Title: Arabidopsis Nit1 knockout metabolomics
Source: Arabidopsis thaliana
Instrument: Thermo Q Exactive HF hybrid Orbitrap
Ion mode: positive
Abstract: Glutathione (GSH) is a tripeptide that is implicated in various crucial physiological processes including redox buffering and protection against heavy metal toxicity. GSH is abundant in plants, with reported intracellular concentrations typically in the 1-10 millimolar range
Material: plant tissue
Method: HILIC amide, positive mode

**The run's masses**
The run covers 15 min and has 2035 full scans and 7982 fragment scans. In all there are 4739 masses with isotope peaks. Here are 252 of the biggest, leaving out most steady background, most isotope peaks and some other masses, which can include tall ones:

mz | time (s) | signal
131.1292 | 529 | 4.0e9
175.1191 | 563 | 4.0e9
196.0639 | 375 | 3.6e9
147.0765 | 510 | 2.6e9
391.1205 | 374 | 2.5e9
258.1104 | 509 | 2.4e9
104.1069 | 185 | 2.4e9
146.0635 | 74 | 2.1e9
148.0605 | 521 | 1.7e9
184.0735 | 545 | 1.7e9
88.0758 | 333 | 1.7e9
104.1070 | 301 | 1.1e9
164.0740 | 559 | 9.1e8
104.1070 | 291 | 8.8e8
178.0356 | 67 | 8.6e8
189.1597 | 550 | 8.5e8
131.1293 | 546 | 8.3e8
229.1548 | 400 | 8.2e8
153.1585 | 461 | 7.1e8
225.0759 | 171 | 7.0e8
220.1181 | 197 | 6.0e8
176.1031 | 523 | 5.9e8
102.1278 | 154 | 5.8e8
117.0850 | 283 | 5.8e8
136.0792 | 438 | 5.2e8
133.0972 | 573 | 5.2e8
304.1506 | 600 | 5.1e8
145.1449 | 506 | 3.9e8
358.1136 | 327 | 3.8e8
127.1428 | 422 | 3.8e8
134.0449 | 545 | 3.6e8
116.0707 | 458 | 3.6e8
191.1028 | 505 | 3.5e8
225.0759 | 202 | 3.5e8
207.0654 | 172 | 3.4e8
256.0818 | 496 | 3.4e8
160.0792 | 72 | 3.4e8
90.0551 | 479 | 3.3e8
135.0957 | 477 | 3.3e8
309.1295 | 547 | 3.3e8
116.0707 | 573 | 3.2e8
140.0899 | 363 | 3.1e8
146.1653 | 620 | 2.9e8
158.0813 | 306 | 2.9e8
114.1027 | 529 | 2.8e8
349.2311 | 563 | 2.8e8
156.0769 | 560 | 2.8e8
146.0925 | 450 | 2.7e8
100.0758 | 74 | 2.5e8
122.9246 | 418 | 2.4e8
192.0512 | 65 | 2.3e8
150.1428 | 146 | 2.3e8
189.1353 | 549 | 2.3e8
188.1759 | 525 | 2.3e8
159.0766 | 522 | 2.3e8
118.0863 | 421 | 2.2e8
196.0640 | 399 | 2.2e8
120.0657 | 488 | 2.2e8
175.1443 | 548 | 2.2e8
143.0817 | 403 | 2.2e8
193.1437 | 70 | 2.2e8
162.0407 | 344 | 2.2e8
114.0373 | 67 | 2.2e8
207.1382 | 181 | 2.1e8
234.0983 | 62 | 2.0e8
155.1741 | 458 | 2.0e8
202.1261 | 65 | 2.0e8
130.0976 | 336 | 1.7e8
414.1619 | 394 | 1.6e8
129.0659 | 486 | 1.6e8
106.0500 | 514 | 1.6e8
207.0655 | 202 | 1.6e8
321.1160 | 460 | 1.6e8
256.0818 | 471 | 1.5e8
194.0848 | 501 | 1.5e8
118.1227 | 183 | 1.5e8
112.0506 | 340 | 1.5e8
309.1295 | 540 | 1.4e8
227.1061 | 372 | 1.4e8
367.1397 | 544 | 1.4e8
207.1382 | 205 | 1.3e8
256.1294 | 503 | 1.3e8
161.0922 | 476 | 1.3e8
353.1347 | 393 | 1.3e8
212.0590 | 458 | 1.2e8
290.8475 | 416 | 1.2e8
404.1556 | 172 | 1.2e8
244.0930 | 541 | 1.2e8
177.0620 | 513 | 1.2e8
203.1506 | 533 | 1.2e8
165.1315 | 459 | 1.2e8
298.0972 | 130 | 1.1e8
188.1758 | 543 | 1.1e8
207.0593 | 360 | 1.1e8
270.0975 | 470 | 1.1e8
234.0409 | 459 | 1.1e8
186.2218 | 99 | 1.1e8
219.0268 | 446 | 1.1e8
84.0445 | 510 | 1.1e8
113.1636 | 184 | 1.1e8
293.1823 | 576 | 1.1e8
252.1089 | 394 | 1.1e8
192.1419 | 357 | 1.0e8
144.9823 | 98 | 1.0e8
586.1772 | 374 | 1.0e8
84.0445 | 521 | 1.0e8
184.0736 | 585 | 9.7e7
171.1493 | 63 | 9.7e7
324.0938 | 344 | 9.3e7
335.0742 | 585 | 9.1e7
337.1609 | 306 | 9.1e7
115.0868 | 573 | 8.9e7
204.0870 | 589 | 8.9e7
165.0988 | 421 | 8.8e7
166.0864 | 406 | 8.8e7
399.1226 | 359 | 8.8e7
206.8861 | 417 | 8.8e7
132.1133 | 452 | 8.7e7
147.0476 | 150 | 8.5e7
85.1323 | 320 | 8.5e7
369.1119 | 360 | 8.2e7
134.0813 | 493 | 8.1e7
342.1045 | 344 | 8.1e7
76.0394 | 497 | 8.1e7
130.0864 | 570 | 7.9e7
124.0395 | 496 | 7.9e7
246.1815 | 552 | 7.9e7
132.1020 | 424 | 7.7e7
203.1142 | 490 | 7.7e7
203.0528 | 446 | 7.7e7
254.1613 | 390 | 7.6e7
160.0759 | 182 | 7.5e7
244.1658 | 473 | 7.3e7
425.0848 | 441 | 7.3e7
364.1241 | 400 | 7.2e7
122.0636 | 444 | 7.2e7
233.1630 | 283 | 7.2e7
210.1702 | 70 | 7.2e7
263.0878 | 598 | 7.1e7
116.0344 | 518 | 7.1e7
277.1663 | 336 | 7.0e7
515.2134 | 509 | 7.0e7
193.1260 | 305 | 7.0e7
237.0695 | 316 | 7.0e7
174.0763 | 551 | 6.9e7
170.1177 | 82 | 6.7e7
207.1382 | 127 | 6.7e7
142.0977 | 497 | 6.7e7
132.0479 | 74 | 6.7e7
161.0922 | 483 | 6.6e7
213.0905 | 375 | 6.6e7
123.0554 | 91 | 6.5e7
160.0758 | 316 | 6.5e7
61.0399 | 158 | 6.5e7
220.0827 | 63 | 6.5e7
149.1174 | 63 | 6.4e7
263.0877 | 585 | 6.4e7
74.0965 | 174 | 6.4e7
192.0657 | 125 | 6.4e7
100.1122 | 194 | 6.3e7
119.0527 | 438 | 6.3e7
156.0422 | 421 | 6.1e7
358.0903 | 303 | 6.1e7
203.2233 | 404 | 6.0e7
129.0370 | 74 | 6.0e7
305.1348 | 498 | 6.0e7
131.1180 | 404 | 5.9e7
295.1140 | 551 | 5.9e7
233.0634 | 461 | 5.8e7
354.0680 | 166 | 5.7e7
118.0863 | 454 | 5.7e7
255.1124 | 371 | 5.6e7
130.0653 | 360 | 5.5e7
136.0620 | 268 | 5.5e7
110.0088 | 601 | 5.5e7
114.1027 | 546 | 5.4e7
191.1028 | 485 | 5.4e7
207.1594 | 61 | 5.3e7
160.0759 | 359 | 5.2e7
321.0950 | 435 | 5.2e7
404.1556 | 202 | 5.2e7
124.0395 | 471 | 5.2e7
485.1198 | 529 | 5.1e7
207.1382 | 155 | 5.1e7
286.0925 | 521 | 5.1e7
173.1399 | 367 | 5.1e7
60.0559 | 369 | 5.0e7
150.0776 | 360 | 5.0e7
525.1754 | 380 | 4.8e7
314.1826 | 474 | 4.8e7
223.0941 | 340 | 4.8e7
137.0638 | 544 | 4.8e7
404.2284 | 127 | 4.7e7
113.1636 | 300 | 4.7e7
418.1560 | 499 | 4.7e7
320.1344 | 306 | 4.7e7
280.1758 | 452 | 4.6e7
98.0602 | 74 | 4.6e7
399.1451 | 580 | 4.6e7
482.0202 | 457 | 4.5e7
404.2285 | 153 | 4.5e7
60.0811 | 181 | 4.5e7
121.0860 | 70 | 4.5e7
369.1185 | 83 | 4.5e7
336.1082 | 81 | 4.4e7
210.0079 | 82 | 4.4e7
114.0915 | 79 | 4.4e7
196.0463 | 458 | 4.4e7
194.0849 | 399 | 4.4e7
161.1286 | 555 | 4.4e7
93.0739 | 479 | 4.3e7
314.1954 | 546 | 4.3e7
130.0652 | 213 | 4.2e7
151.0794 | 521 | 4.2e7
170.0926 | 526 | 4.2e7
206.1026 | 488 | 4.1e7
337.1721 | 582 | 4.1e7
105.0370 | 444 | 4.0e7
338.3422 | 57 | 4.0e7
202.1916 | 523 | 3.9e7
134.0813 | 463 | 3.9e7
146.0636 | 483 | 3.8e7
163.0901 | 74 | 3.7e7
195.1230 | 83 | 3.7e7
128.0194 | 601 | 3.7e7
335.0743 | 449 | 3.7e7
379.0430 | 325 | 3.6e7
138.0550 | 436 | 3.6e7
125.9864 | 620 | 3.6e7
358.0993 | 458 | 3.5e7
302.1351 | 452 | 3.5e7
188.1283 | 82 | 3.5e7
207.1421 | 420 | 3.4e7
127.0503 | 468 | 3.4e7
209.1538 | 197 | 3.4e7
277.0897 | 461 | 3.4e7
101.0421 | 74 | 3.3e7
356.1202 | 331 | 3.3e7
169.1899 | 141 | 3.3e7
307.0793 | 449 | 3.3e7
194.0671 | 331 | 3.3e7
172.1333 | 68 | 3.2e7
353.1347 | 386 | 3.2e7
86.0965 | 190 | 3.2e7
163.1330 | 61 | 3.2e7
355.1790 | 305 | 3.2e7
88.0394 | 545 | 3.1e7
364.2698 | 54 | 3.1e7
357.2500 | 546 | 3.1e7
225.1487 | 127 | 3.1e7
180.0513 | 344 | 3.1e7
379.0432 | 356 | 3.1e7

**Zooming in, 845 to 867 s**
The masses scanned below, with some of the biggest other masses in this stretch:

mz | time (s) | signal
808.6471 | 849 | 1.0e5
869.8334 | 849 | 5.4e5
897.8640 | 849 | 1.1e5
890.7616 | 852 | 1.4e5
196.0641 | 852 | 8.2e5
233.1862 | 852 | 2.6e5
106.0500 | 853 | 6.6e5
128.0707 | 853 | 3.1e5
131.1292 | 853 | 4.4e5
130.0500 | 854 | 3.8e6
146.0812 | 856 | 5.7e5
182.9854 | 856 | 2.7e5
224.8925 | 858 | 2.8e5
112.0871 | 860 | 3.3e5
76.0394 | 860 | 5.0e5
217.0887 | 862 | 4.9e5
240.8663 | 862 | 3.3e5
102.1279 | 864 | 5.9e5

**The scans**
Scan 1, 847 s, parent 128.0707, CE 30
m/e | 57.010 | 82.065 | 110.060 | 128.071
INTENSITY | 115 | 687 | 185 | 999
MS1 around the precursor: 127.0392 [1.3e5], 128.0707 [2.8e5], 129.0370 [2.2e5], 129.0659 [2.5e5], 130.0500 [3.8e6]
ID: Ion C6H10NO2+, likely [M+H]+ of C6H9NO2; structure open.
Annotated peaks:
- 82.065 = C5H8N+ loss of CH2O2
- 110.060 = C6H8NO+ loss of H2O
- 128.071 = C6H10NO2+ (precursor)

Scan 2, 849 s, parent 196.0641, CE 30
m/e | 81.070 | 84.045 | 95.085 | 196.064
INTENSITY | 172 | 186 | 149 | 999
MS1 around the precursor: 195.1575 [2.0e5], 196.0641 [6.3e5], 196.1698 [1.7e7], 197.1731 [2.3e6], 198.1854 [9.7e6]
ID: Likely MES, O=S(=O)(O)CCN1CCOCC1 (C6H13NO4S, [M+H]+). This scan alone may not settle the call. The spectrum may be mixed.
Structure candidates for C6H13NO4S [M+H]+, most likely first:
- MES, O=S(=O)(O)CCN1CCOCC1 (88%)
- not listed (12%)
Annotated peaks:
- 81.070 = C6H9+
- 84.045 = C4H6NO+
- 196.064 = C6H14NO4S+ (precursor)

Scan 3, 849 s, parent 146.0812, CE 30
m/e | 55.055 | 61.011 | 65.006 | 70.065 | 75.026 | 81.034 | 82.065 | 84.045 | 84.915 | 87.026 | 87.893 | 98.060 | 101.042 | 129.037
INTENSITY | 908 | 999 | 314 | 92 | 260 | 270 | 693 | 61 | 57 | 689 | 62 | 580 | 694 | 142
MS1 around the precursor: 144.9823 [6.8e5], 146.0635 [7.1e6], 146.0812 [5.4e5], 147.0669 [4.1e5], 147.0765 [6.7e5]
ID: The ion is C6H12NO3+. The spectrum may be mixed.

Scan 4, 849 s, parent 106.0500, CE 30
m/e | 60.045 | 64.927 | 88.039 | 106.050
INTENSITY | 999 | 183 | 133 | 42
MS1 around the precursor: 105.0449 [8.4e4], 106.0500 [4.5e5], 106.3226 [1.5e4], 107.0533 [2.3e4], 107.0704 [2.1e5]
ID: [M+H]+ of C3H7NO3; best candidate, uncertain: SERINE, NC(CO)C(=O)O.
Structure candidates for C3H7NO3 [M+H]+, most likely first:
- SERINE, NC(CO)C(=O)O (62%)
- not listed (38%)
Annotated peaks:
- 60.045 = C2H6NO+ loss of CH2O2
- 88.039 = C3H6NO2+ loss of H2O
- 106.050 = C3H8NO3+ (precursor)

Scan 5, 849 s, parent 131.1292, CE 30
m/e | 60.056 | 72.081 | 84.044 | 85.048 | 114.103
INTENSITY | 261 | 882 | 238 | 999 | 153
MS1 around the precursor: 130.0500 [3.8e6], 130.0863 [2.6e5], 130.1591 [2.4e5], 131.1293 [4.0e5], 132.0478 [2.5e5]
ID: [M+H]+ of C5H14N4; best candidate, uncertain: Agmatine, N=C(N)NCCCCN. Class: Organonitrogen compounds.
Structure candidates for C5H14N4 [M+H]+, most likely first:
- Agmatine, N=C(N)NCCCCN (69%)
- not listed (31%)
Annotated peaks:
- 72.081 = C4H10N+ loss of CH5N3
- 114.103 = C5H12N3+ loss of NH3

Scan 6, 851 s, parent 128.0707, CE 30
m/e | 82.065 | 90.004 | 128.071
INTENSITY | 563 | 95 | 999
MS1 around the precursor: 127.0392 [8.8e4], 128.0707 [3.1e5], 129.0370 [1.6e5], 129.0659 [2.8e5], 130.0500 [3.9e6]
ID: The ion is C6H10NO2+. This scan alone may not settle the call.
Annotated peaks:
- 82.065 = C5H8N+ loss of CH2O2
- 128.071 = C6H10NO2+ (precursor)

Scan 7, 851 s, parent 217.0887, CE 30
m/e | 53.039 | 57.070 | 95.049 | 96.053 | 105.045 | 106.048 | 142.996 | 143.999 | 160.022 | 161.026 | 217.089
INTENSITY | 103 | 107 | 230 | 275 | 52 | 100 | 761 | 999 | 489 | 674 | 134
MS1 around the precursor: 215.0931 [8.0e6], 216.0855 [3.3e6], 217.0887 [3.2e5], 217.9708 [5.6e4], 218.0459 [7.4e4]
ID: Reads as magnesium adduct ion (MgC4H16N3O4Na+).

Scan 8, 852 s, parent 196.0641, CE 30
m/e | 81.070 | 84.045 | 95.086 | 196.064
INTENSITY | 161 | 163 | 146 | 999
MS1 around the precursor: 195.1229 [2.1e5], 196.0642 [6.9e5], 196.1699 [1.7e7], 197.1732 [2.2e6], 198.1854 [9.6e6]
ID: Likely MES, O=S(=O)(O)CCN1CCOCC1 (C6H13NO4S, [M+H]+). This scan alone may not settle the call. The spectrum may be mixed.
Structure candidates for C6H13NO4S [M+H]+, most likely first:
- MES, O=S(=O)(O)CCN1CCOCC1 (88%)
- not listed (12%)
Annotated peaks:
- 81.070 = C6H9+
- 84.045 = C4H6NO+
- 196.064 = C6H14NO4S+ (precursor)

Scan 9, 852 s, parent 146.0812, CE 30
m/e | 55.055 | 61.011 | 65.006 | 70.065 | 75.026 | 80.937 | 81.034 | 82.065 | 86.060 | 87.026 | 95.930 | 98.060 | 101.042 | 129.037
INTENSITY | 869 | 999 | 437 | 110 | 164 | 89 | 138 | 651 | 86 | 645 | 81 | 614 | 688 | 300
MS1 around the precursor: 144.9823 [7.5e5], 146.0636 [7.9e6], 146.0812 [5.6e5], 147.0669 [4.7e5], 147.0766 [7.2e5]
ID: The ion is C6H12NO3+. The spectrum may be mixed.

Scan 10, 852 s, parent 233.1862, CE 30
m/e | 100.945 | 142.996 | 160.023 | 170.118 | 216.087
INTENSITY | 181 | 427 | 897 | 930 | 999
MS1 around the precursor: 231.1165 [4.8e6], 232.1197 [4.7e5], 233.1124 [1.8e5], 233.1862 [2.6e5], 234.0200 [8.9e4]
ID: Best ion formula, uncertain: C11H25N2O3+. Some main peaks are unassigned, so the spectrum may be mixed.

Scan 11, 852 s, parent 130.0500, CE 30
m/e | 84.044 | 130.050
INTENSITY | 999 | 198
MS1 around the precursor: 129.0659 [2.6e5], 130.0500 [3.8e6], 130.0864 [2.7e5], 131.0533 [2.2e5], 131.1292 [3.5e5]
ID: Ion C5H8NO3+, likely [M+H]+ of C5H7NO3; structure open.
Structure candidates for C5H7NO3 [M+H]+, most likely first:
- Pyroglutamic acid, O=C1CCC(C(=O)O)N1 (30%)
- not listed (70%)
Annotated peaks:
- 84.044 = C4H6NO+ loss of CH2O2
- 130.050 = C5H8NO3+ (precursor)

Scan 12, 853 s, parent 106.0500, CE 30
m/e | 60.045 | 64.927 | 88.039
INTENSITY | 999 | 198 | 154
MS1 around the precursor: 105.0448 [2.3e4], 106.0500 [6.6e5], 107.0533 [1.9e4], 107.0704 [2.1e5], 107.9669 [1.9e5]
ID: [M+H]+ of C3H7NO3; best candidate, uncertain: SERINE, NC(CO)C(=O)O. Class: Carboxylic acids and derivatives.
Structure candidates for C3H7NO3 [M+H]+, most likely first:
- SERINE, NC(CO)C(=O)O (62%)
- not listed (38%)
Annotated peaks:
- 60.045 = C2H6NO+ loss of CH2O2
- 88.039 = C3H6NO2+ loss of H2O

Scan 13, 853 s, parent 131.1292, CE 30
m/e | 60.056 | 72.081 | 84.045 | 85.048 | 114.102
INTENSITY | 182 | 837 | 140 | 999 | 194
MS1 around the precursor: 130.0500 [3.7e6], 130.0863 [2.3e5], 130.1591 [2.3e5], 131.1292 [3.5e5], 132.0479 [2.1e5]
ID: [M+H]+ of C5H14N4; best candidate, uncertain: Agmatine, N=C(N)NCCCCN. Class: Organonitrogen compounds.
Structure candidates for C5H14N4 [M+H]+, most likely first:
- Agmatine, N=C(N)NCCCCN (69%)
- not listed (31%)
Annotated peaks:
- 72.081 = C4H10N+ loss of CH5N3
- 114.102 = C5H12N3+ loss of NH3

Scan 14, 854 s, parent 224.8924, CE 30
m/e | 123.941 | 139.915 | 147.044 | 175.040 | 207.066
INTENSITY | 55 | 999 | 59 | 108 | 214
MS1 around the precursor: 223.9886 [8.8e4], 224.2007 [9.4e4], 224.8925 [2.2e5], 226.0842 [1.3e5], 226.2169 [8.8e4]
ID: Reads as salt cluster ion (N2O6NaK2+). This scan alone may not settle the call.

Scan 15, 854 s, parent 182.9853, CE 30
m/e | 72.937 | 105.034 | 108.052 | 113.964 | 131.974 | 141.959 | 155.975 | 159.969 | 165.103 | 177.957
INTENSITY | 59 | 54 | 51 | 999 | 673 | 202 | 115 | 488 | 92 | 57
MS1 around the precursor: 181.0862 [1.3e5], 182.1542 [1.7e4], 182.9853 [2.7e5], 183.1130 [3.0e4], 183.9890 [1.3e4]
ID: Reads as inorganic or metal-containing ion.

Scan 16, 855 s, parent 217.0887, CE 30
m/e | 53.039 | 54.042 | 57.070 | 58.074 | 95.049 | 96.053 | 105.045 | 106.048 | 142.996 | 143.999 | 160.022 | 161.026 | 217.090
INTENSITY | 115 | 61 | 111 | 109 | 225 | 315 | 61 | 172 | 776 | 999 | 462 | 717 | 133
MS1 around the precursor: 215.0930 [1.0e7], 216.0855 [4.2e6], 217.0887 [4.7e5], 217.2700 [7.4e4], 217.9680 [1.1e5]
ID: Reads as magnesium adduct ion (MgC4H16N3O4Na+).

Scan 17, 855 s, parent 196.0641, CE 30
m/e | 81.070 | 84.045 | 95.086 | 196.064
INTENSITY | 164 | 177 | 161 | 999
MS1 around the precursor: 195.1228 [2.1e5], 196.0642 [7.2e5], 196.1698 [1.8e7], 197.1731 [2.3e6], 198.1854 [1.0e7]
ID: Likely MES, O=S(=O)(O)CCN1CCOCC1 (C6H13NO4S, [M+H]+). This scan alone may not settle the call. The spectrum may be mixed.
Structure candidates for C6H13NO4S [M+H]+, most likely first:
- MES, O=S(=O)(O)CCN1CCOCC1 (88%)
- not listed (12%)
Annotated peaks:
- 81.070 = C6H9+
- 84.045 = C4H6NO+
- 196.064 = C6H14NO4S+ (precursor)

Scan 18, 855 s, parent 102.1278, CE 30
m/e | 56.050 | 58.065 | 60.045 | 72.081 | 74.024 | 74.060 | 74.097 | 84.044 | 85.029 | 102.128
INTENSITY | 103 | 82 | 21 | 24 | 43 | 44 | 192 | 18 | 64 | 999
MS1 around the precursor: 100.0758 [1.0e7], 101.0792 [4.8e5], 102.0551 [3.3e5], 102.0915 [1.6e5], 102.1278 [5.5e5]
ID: Ion C6H16N+, likely [M+H]+ of C6H15N; structure open. Class: Organonitrogen compounds.
Structure candidates for C6H15N [M+H]+, most likely first:
- Triethylamine, CCN(CC)CC (43%)
- not listed (57%)
Annotated peaks:
- 58.065 = C3H8N+ loss of C3H8
- 72.081 = C4H10N+ loss of C2H6
- 74.097 = C4H12N+ loss of C2H4
- 102.128 = C6H16N+ (precursor)

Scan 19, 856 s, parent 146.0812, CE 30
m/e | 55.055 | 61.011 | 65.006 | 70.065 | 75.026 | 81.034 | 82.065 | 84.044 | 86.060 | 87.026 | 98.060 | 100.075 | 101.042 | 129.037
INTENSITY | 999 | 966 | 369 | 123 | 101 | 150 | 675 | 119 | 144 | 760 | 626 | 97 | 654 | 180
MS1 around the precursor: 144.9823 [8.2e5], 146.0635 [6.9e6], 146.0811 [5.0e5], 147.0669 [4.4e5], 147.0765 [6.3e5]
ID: Tentatively N-Isobutyrylglycine, CC(C)C(=O)NCC(=O)O or a related isomer (C6H11NO3, [M+H]+). The spectrum may be mixed.

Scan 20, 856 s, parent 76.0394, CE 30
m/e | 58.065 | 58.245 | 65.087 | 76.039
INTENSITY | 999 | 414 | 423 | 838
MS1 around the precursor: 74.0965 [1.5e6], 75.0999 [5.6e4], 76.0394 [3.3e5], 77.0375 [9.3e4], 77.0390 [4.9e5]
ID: Best ion formula, uncertain: C2H6NO2+. This scan alone may not settle the call. Some main peaks are unassigned, so the spectrum may be mixed.

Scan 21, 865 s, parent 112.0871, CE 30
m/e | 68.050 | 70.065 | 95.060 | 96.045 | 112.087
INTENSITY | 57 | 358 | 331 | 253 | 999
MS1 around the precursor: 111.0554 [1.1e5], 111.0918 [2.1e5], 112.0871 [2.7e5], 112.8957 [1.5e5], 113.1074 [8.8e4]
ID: Ion C5H10N3+, likely [M+H]+ of C5H9N3; structure open.
Structure candidates for C5H9N3 [M+H]+, most likely first:
- 2,5-dihydropyrrole-1-carboximidamide, N=C(N)N1CC=CC1 (29%)
- 5-imino-3,4-dihydro-2H-pyridin-6-amine, N=C1CCCN=C1N (6%)
- not listed (65%)
Annotated peaks:
- 68.050 = C4H6N+ loss of CH4N2
- 70.065 = C4H8N+ loss of CH2N2
- 95.060 = C5H7N2+ loss of NH3
- 112.087 = C5H10N3+ (precursor)

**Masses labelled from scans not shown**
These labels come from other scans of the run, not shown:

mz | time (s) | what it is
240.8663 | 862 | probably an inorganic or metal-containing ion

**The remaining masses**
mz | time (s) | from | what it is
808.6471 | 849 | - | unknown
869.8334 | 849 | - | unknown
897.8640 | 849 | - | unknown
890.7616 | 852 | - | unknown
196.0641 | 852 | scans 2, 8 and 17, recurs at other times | likely MES, C6H13NO4S [M+H]+ (the spectrum may be mixed), usually a lab contaminant (perhaps background, or a peak's tail)
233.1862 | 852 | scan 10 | tentatively C11H25N2O3+ (the spectrum may be mixed)
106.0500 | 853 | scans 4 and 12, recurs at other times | tentatively SERINE, C3H7NO3 [M+H]+ (perhaps background, or a peak's tail)
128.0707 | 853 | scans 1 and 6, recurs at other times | probably C6H9NO2 [M+H]+ (perhaps background, or a peak's tail)
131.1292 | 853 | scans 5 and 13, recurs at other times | tentatively Agmatine, C5H14N4 [M+H]+ (perhaps background, or a peak's tail)
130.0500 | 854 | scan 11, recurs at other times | probably C5H7NO3 [M+H]+ (perhaps background, or a peak's tail)
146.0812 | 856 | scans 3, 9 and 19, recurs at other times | tentatively N-Isobutyrylglycine or an isomer, C6H11NO3 [M+H]+ (the spectrum may be mixed) (perhaps background, or a peak's tail)
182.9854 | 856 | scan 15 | probably an inorganic or metal-containing ion
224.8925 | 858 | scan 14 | probably a salt cluster ion
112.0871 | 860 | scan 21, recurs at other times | probably C5H9N3 [M+H]+ (perhaps background, or a peak's tail)
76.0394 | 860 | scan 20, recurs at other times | tentatively C2H6NO2+ (the spectrum may be mixed) (perhaps background, or a peak's tail)
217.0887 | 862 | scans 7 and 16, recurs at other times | probably a magnesium adduct ion (perhaps background, or a peak's tail)
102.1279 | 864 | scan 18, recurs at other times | probably C6H15N [M+H]+ (perhaps background, or a peak's tail)